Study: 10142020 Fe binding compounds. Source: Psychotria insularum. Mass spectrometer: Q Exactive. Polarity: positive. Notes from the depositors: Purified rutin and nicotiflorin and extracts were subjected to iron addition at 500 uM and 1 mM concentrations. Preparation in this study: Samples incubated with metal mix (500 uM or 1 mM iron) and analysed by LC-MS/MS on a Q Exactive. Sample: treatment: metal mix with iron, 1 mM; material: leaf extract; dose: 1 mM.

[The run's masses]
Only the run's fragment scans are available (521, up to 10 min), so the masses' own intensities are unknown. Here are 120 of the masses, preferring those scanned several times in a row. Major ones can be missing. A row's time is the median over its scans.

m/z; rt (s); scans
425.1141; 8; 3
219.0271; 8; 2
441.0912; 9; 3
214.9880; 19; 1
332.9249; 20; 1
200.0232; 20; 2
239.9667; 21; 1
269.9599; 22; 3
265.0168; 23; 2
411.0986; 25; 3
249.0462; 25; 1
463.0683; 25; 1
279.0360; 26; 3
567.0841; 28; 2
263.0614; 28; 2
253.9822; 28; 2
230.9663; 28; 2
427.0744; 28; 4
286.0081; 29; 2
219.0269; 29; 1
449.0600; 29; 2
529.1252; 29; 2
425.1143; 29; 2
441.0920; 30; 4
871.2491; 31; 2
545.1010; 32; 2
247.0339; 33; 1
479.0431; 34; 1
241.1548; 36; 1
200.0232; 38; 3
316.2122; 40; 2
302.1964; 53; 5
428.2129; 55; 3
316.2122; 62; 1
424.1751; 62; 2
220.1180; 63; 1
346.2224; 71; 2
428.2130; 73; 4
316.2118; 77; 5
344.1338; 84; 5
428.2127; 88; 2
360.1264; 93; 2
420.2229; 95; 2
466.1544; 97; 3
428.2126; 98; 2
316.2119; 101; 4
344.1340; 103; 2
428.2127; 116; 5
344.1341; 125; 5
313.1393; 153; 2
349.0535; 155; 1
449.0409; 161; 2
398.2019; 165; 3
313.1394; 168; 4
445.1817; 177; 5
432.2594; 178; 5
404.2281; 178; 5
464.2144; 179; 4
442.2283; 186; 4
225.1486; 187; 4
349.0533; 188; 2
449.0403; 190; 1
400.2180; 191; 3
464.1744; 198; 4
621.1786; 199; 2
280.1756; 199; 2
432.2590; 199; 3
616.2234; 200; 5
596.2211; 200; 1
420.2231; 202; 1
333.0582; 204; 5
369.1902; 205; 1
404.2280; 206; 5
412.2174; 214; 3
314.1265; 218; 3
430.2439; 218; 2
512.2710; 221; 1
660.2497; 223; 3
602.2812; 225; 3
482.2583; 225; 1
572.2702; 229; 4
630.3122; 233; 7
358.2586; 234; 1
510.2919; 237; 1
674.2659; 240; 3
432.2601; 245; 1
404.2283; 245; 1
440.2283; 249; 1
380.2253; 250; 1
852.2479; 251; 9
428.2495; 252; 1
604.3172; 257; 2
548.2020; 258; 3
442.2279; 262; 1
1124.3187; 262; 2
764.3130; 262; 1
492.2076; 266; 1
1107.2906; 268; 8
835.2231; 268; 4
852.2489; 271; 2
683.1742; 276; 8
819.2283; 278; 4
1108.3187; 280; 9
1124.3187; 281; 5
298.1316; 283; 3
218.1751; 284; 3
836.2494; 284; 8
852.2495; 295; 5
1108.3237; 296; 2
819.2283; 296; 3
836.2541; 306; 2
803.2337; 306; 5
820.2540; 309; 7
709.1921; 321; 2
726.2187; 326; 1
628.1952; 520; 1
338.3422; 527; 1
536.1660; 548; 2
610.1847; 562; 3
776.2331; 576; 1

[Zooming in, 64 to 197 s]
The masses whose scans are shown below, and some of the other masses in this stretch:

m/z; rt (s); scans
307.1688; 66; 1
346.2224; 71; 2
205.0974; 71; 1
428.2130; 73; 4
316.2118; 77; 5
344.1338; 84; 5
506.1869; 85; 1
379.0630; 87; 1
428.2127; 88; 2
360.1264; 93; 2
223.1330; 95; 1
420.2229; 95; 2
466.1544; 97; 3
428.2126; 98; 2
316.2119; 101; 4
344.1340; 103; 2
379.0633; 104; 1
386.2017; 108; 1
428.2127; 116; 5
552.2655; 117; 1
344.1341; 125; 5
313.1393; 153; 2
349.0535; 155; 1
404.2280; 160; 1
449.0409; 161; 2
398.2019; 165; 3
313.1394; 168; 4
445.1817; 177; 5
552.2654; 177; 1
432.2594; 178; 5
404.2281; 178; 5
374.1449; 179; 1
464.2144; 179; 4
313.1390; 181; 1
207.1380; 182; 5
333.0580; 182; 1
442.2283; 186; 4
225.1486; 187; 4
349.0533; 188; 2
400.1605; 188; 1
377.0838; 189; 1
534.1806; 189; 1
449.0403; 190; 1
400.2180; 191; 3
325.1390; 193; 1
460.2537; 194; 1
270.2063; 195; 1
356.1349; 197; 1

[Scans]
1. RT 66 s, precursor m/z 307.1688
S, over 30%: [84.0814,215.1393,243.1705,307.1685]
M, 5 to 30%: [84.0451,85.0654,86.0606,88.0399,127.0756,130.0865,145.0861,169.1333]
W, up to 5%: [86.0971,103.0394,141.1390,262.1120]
Low-mass fragments fit 88.0399 C3H6NO2+, 86.0606 C4H8NO+, 85.0654 C5H9O+, 84.0814 C5H10N+, 84.0451 C4H6NO+. Candidate ion formulas, none certain: C13H27N2O4S+ 0.33. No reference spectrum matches.

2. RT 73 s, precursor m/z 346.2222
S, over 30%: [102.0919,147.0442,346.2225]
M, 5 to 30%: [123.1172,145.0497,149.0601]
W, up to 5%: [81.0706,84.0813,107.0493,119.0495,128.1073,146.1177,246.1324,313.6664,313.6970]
Best ion formula, uncertain: C17H32NO6+. The call may need more than this one scan.
Peak formulas, by exact mass: 81.0706 C6H9+; 102.0919 C5H12NO+; 123.1172 C9H15+; 145.0497 C6H9O4+; 147.0442 C9H7O2+; 149.0601 C9H9O2+; 346.2225 C17H32NO6+ (precursor)
Candidates for C17H31NO6 [M+H]+, with the chance of each: CC1(C)CC(O)CC(C)(C)N1CCOC(=O)CCC(=O)OCCO (in silico) 0.12; COC(=O)CC(OCCN1C(C)(C)CC(O)CC1(C)C)C(=O)OC 0.04; something else 0.84

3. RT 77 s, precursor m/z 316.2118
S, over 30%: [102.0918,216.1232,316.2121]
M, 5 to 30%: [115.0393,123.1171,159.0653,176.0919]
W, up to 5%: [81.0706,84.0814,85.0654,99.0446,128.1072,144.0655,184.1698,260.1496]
[M+H]+ of C16H29NO5; best candidate, uncertain: COC(=O)CCC(=O)OCCN1C(C)(C)CC(O)CC1(C)C.
Peak formulas, by exact mass: 81.0706 C6H9+; 84.0814 C5H10N+; 85.0654 C5H9O+; 99.0446 C5H7O2+; 102.0918 C5H12NO+; 115.0393 C5H7O3+; 123.1171 C9H15+ loss of C7H15NO5; 128.1072 C7H14NO+ loss of C9H16O4; 159.0653 C7H11O4+ loss of C9H19NO; 176.0919 C7H14NO4+ loss of C9H16O; 216.1232 C10H18NO4+ loss of C6H12O; 316.2121 C16H30NO5+ (precursor)
Candidates for C16H29NO5 [M+H]+, with the chance of each: COC(=O)CCC(=O)OCCN1C(C)(C)CC(O)CC1(C)C 0.64; C=C(CC(=O)OC)OOCCN1C(C)(C)CC(O)CC1(C)C 0.06; COC(=O)CCC(=O)OCCN1C(C)(C)CCC(O)C1(C)C 0.03; something else 0.27

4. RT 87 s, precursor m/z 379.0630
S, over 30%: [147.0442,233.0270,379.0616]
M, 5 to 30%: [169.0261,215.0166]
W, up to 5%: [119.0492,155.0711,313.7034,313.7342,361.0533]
[M+Na]+ of C15H16O10; best candidate, uncertain: Coumaroyl + C6H9O8, O=C(C=Cc1ccc(O)cc1)OC(C(=O)O)C(O)C(O)C(O)C(=O)O.
Peak formulas, by exact mass: 119.0492 C8H7O+; 147.0442 C9H7O2+; 169.0261 C9H6NaO2+; 215.0166 C6H8NaO7+ loss of C9H8O3; 233.0270 C6H10NaO8+ loss of C9H6O2; 361.0533 C15H14NaO9+ loss of H2O; 379.0616 C15H16NaO10+ (precursor)
Candidates for C15H16O10 [M+Na]+, with the chance of each: Coumaroyl + C6H9O8, O=C(C=Cc1ccc(O)cc1)OC(C(=O)O)C(O)C(O)C(O)C(=O)O 0.66; something else 0.34

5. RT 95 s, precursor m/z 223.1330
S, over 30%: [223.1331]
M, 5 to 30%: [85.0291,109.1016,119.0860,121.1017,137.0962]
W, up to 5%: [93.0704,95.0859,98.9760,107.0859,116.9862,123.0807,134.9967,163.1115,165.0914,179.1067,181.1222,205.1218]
Ion C13H19O3+, likely [M+H]+ of C13H18O3; structure open.
Peak formulas, by exact mass: 85.0291 C4H5O2+ loss of C9H14O; 93.0704 C7H9+ loss of C6H10O3; 95.0859 C7H11+ loss of C6H8O3; 107.0859 C8H11+ loss of C5H8O3; 109.1016 C8H13+ loss of C5H6O3; 119.0860 C9H11+ loss of C4H8O3; 121.1017 C9H13+ loss of C4H6O3; 123.0807 C8H11O+ loss of C5H8O2; 137.0962 C9H13O+ loss of C4H6O2; 163.1115 C11H15O+ loss of C2H4O2; 165.0914 C10H13O2+ loss of C3H6O; 179.1067 C11H15O2+ loss of C2H4O; 181.1222 C11H17O2+ loss of C2H2O; 223.1331 C13H19O3+ (precursor)

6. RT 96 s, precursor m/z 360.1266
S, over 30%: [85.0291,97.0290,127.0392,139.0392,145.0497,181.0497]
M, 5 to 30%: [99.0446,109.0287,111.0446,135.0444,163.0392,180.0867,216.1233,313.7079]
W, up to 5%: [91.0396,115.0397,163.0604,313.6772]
Best ion formula, uncertain: C15H22NO9+.
Peak formulas, by exact mass: 85.0291 C4H5O2+; 97.0290 C5H5O2+; 99.0446 C5H7O2+; 109.0287 C6H5O2+; 111.0446 C6H7O2+; 127.0392 C6H7O3+; 135.0444 C8H7O2+; 139.0392 C7H7O3+; 145.0497 C6H9O4+; 163.0392 C9H7O3+ loss of C6H15NO6; 163.0604 C6H11O5+ loss of C9H11NO4; 180.0867 C6H14NO5+ loss of C9H8O4; 181.0497 C9H9O4+ loss of C6H13NO5; 216.1233 C10H18NO4+ loss of C5H4O5

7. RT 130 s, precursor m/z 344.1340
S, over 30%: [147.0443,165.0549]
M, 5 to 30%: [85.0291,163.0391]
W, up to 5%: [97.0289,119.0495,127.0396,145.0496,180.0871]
Ion C15H22NO8+, likely [M+NH4]+ of C15H18O8; structure open. Likely class: Organooxygen compounds.
Peak formulas, by exact mass: 85.0291 C4H5O2+; 147.0443 C9H7O2+ loss of C6H15NO6; 163.0391 C9H7O3+ loss of C6H15NO5; 165.0549 C9H9O3+ loss of C6H13NO5

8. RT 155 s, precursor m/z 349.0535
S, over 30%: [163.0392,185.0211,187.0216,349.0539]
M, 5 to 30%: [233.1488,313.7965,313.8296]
Ion C14H14NaO9+, likely [M+Na]+ of C14H14O9; structure open. Likely class: Cinnamic acids and derivatives.
Peak formulas, by exact mass: 163.0392 C9H7O3+ loss of C5H7NaO6; 185.0211 C9H6NaO3+ loss of C5H8O6; 187.0216 C5H8NaO6+ loss of C9H6O3; 349.0539 C14H14NaO9+ (precursor)
Candidates for C14H14O9 [M+Na]+, with the chance of each: COC(=O)C(OC(=O)C=Cc1ccc(O)c(O)c1)C(O)C(=O)O 0.06; O=C(O)CC(O)C(OC(=O)C=Cc1ccc(O)c(O)c1)C(=O)O (in silico) 0.04; something else 0.90

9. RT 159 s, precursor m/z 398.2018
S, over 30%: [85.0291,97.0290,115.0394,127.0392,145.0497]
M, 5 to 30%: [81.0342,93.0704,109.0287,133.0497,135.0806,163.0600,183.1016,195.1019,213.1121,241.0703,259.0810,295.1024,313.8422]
[M+NH4]+ of C16H28O10; a weak lead is C=C(C)CCOC1OC(COC2OCC(O)C(O)C2O)C(O)C(O)C1O or something close to it. Likely class: Fatty Acyls.
Peak formulas, by exact mass: 81.0342 C5H5O+; 85.0291 C4H5O2+; 93.0704 C7H9+; 97.0290 C5H5O2+; 109.0287 C6H5O2+; 115.0394 C5H7O3+; 127.0392 C6H7O3+; 133.0497 C5H9O4+; 135.0806 C9H11O+; 145.0497 C6H9O4+; 163.0600 C6H11O5+; 183.1016 C10H15O3+; 195.1019 C11H15O3+; 213.1121 C11H17O4+; 295.1024 C11H19O9+ loss of C5H13NO
Candidates for C16H28O10 [M+NH4]+, with the chance of each: C=C(C)CCOC1OC(COC2OCC(O)C(O)C2O)C(O)C(O)C1O 0.08; C=C(C)CCOC1OC(COC2OC(CO)C(O)C2O)C(O)C(O)C1O 0.05; CCC=CCOC1OC(COC2OCC(O)C(O)C2O)C(O)C(O)C1O 0.05; something else 0.82

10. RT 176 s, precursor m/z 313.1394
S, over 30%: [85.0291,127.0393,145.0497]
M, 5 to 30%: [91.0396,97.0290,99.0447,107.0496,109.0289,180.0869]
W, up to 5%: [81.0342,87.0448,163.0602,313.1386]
[M+NH4]+ of C14H17NO6; probably Prulaurasin, N#CC(OC1OC(CO)C(O)C(O)C1O)c1ccccc1 or a near isomer. Likely class: Organooxygen compounds.
Peak formulas, by exact mass: 81.0342 C5H5O+; 85.0291 C4H5O2+; 91.0396 C3H7O3+; 97.0290 C5H5O2+; 99.0447 C5H7O2+; 107.0496 C7H7O+; 109.0289 C6H5O2+; 127.0393 C6H7O3+ loss of C8H14N2O3; 145.0497 C6H9O4+ loss of C8H12N2O2; 163.0602 C6H11O5+ loss of C8H10N2O; 180.0869 C6H14NO5+ loss of C8H7NO; 313.1386 C14H21N2O6+ (precursor)

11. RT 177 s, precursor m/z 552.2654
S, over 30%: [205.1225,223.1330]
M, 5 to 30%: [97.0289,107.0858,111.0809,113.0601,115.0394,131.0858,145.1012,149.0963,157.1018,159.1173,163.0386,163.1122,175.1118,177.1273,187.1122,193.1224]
Ion C24H42NO13+, likely [M+NH4]+ of C24H38O13; structure open.
Peak formulas, by exact mass: 97.0289 C5H5O2+; 107.0858 C8H11+; 111.0809 C7H11O+; 113.0601 C6H9O2+; 115.0394 C5H7O3+; 131.0858 C10H11+; 145.1012 C11H13+; 149.0963 C10H13O+; 157.1018 C12H13+; 159.1173 C12H15+; 163.0386 C9H7O3+; 163.1122 C11H15O+; 175.1118 C12H15O+; 177.1273 C12H17O+; 187.1122 C13H15O+; 193.1224 C12H17O2+; 205.1225 C13H17O2+; 223.1330 C13H19O3+

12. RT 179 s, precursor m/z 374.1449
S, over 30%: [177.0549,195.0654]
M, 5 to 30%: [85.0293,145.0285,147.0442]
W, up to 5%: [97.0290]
[M+NH4]+ of C16H20O9; a weak lead is COc1cc(C=CC(=O)O)ccc1OC1OC(CO)C(O)C(O)C1O or something close to it. Likely class: Organooxygen compounds.
Peak formulas, by exact mass: 85.0293 C4H5O2+; 145.0285 C9H5O2+; 147.0442 C9H7O2+; 177.0549 C10H9O3+ loss of C6H15NO6; 195.0654 C10H11O4+ loss of C6H13NO5

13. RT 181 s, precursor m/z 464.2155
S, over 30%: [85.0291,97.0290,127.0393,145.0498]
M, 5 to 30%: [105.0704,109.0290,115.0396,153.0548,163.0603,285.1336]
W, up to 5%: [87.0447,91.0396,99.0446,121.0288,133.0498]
Ion C20H34NO11+, likely [M+NH4]+ of C20H30O11; structure open. Likely class: Organooxygen compounds.
Peak formulas, by exact mass: 85.0291 C4H5O2+; 87.0447 C4H7O2+; 91.0396 C3H7O3+; 97.0290 C5H5O2+; 99.0446 C5H7O2+; 105.0704 C8H9+; 109.0290 C6H5O2+; 115.0396 C5H7O3+; 127.0393 C6H7O3+; 133.0498 C5H9O4+; 145.0498 C6H9O4+; 153.0548 C8H9O3+; 163.0603 C6H11O5+; 285.1336 C14H21O6+ loss of C6H13NO5
Candidates for C20H30O11 [M+NH4]+, with the chance of each: OCC1OC(OCC2OC(OCCc3ccccc3)C(O)C(O)C2O)C(O)C(O)C1O 0.13; Phenethyl sophoroside, OCC1OC(OC2C(OCCc3ccccc3)OC(CO)C(O)C2O)C(O)C(O)C1O 0.07; something else 0.80

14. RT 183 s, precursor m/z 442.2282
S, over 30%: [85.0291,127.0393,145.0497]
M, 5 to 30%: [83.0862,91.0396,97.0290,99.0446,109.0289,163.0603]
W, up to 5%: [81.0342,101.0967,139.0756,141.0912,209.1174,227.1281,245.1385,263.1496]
Ion C18H36NO11+, likely [M+NH4]+ of C18H32O11; structure open. Likely class: Fatty Acyls.
Peak formulas, by exact mass: 83.0862 C6H11+; 85.0291 C4H5O2+; 91.0396 C3H7O3+; 97.0290 C5H5O2+; 99.0446 C5H7O2+; 101.0967 C6H13O+; 109.0289 C6H5O2+; 127.0393 C6H7O3+; 139.0756 C8H11O2+; 145.0497 C6H9O4+; 163.0603 C6H11O5+; 263.1496 C12H23O6+ loss of C6H13NO5

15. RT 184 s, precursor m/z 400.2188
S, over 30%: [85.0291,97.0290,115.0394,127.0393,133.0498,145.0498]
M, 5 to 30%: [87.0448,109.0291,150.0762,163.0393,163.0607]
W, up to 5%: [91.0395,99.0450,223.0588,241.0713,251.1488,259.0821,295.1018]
Ion C16H34NO10+, likely [M+NH4]+ of C16H30O10; structure open. Likely class: Fatty Acyls.
Peak formulas, by exact mass: 85.0291 C4H5O2+; 87.0448 C4H7O2+; 91.0395 C3H7O3+; 97.0290 C5H5O2+; 109.0291 C6H5O2+; 115.0394 C5H7O3+; 127.0393 C6H7O3+; 133.0498 C5H9O4+; 145.0498 C6H9O4+; 150.0762 C5H12NO4+; 163.0393 C9H7O3+; 163.0607 C6H11O5+; 251.1488 C11H23O6+ loss of C5H11NO4
Candidates for C16H30O10 [M+NH4]+, with the chance of each: CC(C)CCOC1OC(COC2OCC(O)C(O)C2O)C(O)C(O)C1O 0.13; CCCCCOC1OC(COC2OCC(O)C(O)C2O)C(O)C(O)C1O (in silico) 0.07; something else 0.80

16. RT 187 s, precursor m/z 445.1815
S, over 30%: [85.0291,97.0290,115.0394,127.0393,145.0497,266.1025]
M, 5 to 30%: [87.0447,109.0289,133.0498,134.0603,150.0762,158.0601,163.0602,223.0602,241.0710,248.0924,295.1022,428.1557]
Ion C19H29N2O10+, likely [M+NH4]+ of C19H25NO10; structure open.
Peak formulas, by exact mass: 85.0291 C4H5O2+; 87.0447 C4H7O2+; 97.0290 C5H5O2+; 109.0289 C6H5O2+; 115.0394 C5H7O3+; 127.0393 C6H7O3+; 133.0498 C5H9O4+; 134.0603 C8H8NO+; 145.0497 C6H9O4+; 150.0762 C5H12NO4+; 158.0601 C10H8NO+; 163.0602 C6H11O5+; 223.0602 C11H11O5+; 241.0710 C11H13O6+; 248.0924 C13H14NO4+ loss of C6H15NO6; 266.1025 C13H16NO5+ loss of C6H13NO5; 295.1022 C11H19O9+ loss of C8H10N2O; 428.1557 C19H26NO10+ loss of NH3
Candidates for C19H25NO10 [M+NH4]+, with the chance of each: Vicianin, N#CC(OC1OC(COC2OCC(O)C(O)C2O)C(O)C(O)C1O)c1ccccc1 0.10; something else 0.90

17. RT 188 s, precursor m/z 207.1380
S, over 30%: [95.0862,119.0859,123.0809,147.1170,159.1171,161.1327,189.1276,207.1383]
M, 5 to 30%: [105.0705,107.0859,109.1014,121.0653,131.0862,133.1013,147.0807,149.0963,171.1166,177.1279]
The ion is C13H19O2+.
Peak formulas, by exact mass: 95.0862 C7H11+ loss of C6H8O2; 105.0705 C8H9+ loss of C5H10O2; 107.0859 C8H11+ loss of C5H8O2; 109.1014 C8H13+ loss of C5H6O2; 119.0859 C9H11+ loss of C4H8O2; 121.0653 C8H9O+ loss of C5H10O; 123.0809 C8H11O+ loss of C5H8O; 131.0862 C10H11+ loss of C3H8O2; 133.1013 C10H13+ loss of C3H6O2; 147.0807 C10H11O+ loss of C3H8O; 147.1170 C11H15+ loss of C2H4O2; 149.0963 C10H13O+ loss of C3H6O; 159.1171 C12H15+ loss of CH4O2; 161.1327 C12H17+ loss of CH2O2; 171.1166 C13H15+ loss of 2 H2O; 177.1279 C12H17O+ loss of CH2O; 189.1276 C13H17O+ loss of H2O; 207.1383 C13H19O2+ (precursor)

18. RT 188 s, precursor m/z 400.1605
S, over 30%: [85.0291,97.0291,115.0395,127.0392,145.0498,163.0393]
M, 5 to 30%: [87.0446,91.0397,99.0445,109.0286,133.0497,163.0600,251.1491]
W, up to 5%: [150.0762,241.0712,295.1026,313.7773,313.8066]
Candidate ion formulas, none certain: C18H26NO9+ 0.59. If right, neutral C18H22O9, [M+NH4]+. If C18H26NO9+: assigned ions: 295.1026 C11H19O9+, 241.0712 C11H13O6+, 163.0600 C6H11O5+, 163.0393 C9H7O3+, 145.0498 C6H9O4+, 133.0497 C5H9O4+, 127.0392 C6H7O3+, 115.0395 C5H7O3+, 109.0286 C6H5O2+, 99.0445 C5H7O2+, 97.0291 C5H5O2+, 91.0397 C3H7O3+, 87.0446 C4H7O2+, 85.0291 C4H5O2+. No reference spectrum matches.

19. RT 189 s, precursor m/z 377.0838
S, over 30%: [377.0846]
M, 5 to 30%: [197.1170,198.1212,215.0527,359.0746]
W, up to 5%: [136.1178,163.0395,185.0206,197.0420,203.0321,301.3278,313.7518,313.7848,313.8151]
Chlorogenic Acid, O=C(C=Cc1ccc(O)c(O)c1)OC1CC(O)(C(=O)O)CC(O)C1O or a close isomer (C16H18O9, [M+Na]+).
Peak formulas, by exact mass: 163.0395 C9H7O3+; 185.0206 C9H6NaO3+ loss of C7H12O6; 197.0420 C7H10NaO5+ loss of C9H8O4; 203.0321 C9H8NaO4+ loss of C7H10O5; 215.0527 C7H12NaO6+ loss of C9H6O3; 359.0746 C16H16NaO8+ loss of H2O; 377.0846 C16H18NaO9+ (precursor)
Candidates for C16H18O9 [M+Na]+, with the chance of each: Chlorogenic Acid, O=C(C=Cc1ccc(O)c(O)c1)OC1CC(O)(C(=O)O)CC(O)C1O 0.33; Cryptochlorogenic acid, O=C(C=Cc1ccc(O)c(O)c1)OC1C(O)CC(O)(C(=O)O)CC1O 0.08; 1-Caffeoylquinic acid, O=C(C=Cc1ccc(O)c(O)c1)OC1(C(=O)O)CC(O)C(O)C(O)C1 0.07; O=C(C=Cc1cccc(O)c1O)OC1CC(O)(C(=O)O)CC(O)C1O 0.04; something else 0.48

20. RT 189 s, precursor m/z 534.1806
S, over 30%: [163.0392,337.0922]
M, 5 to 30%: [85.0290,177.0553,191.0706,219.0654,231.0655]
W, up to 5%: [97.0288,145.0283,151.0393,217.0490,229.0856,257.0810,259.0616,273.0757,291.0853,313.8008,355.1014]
Ion C22H32NO14+, likely [M+NH4]+ of C22H28O14; structure open.
Peak formulas, by exact mass: 85.0290 C4H5O2+; 163.0392 C9H7O3+; 177.0553 C10H9O3+; 191.0706 C11H11O3+; 219.0654 C12H11O4+; 229.0856 C14H13O3+; 231.0655 C13H11O4+; 337.0922 C16H17O8+ loss of C6H15NO6

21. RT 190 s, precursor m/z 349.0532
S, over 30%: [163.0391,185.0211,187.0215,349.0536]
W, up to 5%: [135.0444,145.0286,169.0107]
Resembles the [M+Na]+ spectrum of Cryptochlorogenic acid (O=C(C=Cc1ccc(O)c(O)c1)OC1C(O)CC(O)(C(=O)O)CC1O, m/z 377.0843); the precursor differs by -C2H4. That gives C14H14O9 ([M+Na]+). The link is tentative.
Peak formulas, by exact mass: 135.0444 C8H7O2+; 145.0286 C9H5O2+; 163.0391 C9H7O3+ loss of C5H7NaO6; 169.0107 C5H6NaO5+ loss of C9H8O4; 185.0211 C9H6NaO3+ loss of C5H8O6; 187.0215 C5H8NaO6+ loss of C9H6O3; 349.0536 C14H14NaO9+ (precursor)

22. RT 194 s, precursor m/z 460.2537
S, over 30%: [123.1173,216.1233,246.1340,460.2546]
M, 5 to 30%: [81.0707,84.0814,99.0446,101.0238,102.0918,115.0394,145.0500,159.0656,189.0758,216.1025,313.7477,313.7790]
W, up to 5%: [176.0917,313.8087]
Ion C22H38NO9+, likely [M+H]+ of C22H37NO9; structure open.
Peak formulas, by exact mass: 81.0707 C6H9+; 84.0814 C5H10N+; 99.0446 C5H7O2+; 101.0238 C4H5O3+; 102.0918 C5H12NO+; 115.0394 C5H7O3+; 123.1173 C9H15+; 145.0500 C6H9O4+; 159.0656 C7H11O4+; 189.0758 C8H13O5+; 216.1025 C13H14NO2+; 216.1233 C10H18NO4+; 246.1340 C11H20NO5+; 460.2546 C22H38NO9+ (precursor)
Candidates for C22H37NO9 [M+H]+, with the chance of each: COC(=O)CCC(=O)OC1CC(C)(C)N(CCOC(=O)CCC(=O)OCCO)C(C)(C)C1 (in silico) 0.20; something else 0.80

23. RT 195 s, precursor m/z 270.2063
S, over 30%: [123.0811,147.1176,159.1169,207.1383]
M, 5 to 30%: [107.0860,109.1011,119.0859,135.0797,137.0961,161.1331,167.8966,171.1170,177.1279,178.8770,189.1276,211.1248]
Ion C15H28NO3+, likely [M+NH4]+ of C15H24O3; structure open.
Peak formulas, by exact mass: 107.0860 C8H11+ loss of C7H17NO3; 109.1011 C8H13+ loss of C7H15NO3; 119.0859 C9H11+; 123.0811 C8H11O+ loss of C7H17NO2; 137.0961 C9H13O+ loss of C6H15NO2; 147.1176 C11H15+; 159.1169 C12H15+; 161.1331 C12H17+; 171.1170 C13H15+; 177.1279 C12H17O+; 189.1276 C13H17O+; 207.1383 C13H19O2+

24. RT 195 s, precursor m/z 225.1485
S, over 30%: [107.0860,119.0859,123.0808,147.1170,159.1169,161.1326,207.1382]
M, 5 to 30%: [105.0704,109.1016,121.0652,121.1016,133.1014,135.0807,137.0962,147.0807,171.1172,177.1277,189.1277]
The ion is C13H21O3+.
Peak formulas, by exact mass: 105.0704 C8H9+ loss of C5H12O3; 107.0860 C8H11+ loss of C5H10O3; 109.1016 C8H13+ loss of C5H8O3; 119.0859 C9H11+ loss of C4H10O3; 121.0652 C8H9O+ loss of C5H12O2; 121.1016 C9H13+ loss of C4H8O3; 123.0808 C8H11O+ loss of C5H10O2; 133.1014 C10H13+ loss of C3H8O3; 135.0807 C9H11O+ loss of C4H10O2; 137.0962 C9H13O+ loss of C4H8O2; 147.0807 C10H11O+; 147.1170 C11H15+ loss of C2H6O3; 159.1169 C12H15+; 161.1326 C12H17+ loss of CH2O2 + H2O; 171.1172 C13H15+ loss of 3 H2O; 177.1277 C12H17O+ loss of CH4O2; 189.1277 C13H17O+ loss of 2 H2O; 207.1382 C13H19O2+ loss of H2O

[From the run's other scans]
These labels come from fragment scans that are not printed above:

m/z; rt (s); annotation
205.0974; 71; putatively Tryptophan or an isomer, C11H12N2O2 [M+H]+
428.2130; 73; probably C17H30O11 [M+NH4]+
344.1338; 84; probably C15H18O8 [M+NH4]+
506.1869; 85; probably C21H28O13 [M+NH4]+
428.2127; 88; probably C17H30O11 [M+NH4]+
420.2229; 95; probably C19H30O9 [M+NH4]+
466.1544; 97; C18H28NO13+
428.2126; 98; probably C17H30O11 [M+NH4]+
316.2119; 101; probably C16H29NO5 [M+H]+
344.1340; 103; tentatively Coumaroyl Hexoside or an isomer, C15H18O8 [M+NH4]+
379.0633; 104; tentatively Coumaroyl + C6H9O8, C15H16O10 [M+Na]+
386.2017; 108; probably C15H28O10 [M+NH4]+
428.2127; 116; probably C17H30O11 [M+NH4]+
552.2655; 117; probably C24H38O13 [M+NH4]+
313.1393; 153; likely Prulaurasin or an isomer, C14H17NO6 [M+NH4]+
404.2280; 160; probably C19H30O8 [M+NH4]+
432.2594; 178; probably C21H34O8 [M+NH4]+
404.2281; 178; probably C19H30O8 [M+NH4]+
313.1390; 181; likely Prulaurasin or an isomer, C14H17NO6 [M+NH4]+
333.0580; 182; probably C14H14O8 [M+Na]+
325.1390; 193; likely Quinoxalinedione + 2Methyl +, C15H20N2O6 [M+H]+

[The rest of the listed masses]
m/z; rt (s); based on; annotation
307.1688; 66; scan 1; unlabelled
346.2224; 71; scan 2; tentatively C17H32NO6+
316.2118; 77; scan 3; tentatively COC(=O)CCC(=O)OCCN1C(C)(C)CC(O)CC1(C)C, C16H29NO5 [M+H]+, usually a lab contaminant
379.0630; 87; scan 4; tentatively Coumaroyl + C6H9O8, C15H16O10 [M+Na]+
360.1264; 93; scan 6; tentatively C15H22NO9+
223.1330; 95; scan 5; probably C13H18O3 [M+H]+
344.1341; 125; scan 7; probably C15H18O8 [M+NH4]+
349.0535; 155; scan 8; probably C14H14O9 [M+Na]+
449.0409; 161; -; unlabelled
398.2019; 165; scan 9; tentatively C=C(C)CCOC1OC(COC2OCC(O)C(O)C2O)C(O)C(O)C1O or an isomer, C16H28O10 [M+NH4]+
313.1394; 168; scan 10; likely Prulaurasin or an isomer, C14H17NO6 [M+NH4]+
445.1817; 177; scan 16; probably C19H25NO10 [M+NH4]+
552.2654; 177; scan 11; probably C24H38O13 [M+NH4]+
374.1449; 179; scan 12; tentatively COc1cc(C=CC(=O)O)ccc1OC1OC(CO)C(O)C(O)C1O or an isomer, C16H20O9 [M+NH4]+
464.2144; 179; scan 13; probably C20H30O11 [M+NH4]+
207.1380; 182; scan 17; C13H19O2+
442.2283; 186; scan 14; probably C18H32O11 [M+NH4]+
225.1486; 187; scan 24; C13H21O3+
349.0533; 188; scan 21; probably C14H14O9 [M+Na]+
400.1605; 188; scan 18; unlabelled
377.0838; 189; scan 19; Chlorogenic Acid or an isomer, C16H18O9 [M+Na]+
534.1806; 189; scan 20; probably C22H28O14 [M+NH4]+
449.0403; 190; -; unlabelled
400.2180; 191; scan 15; probably C16H30O10 [M+NH4]+
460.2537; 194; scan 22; probably C22H37NO9 [M+H]+
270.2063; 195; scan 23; probably C15H24O3 [M+NH4]+
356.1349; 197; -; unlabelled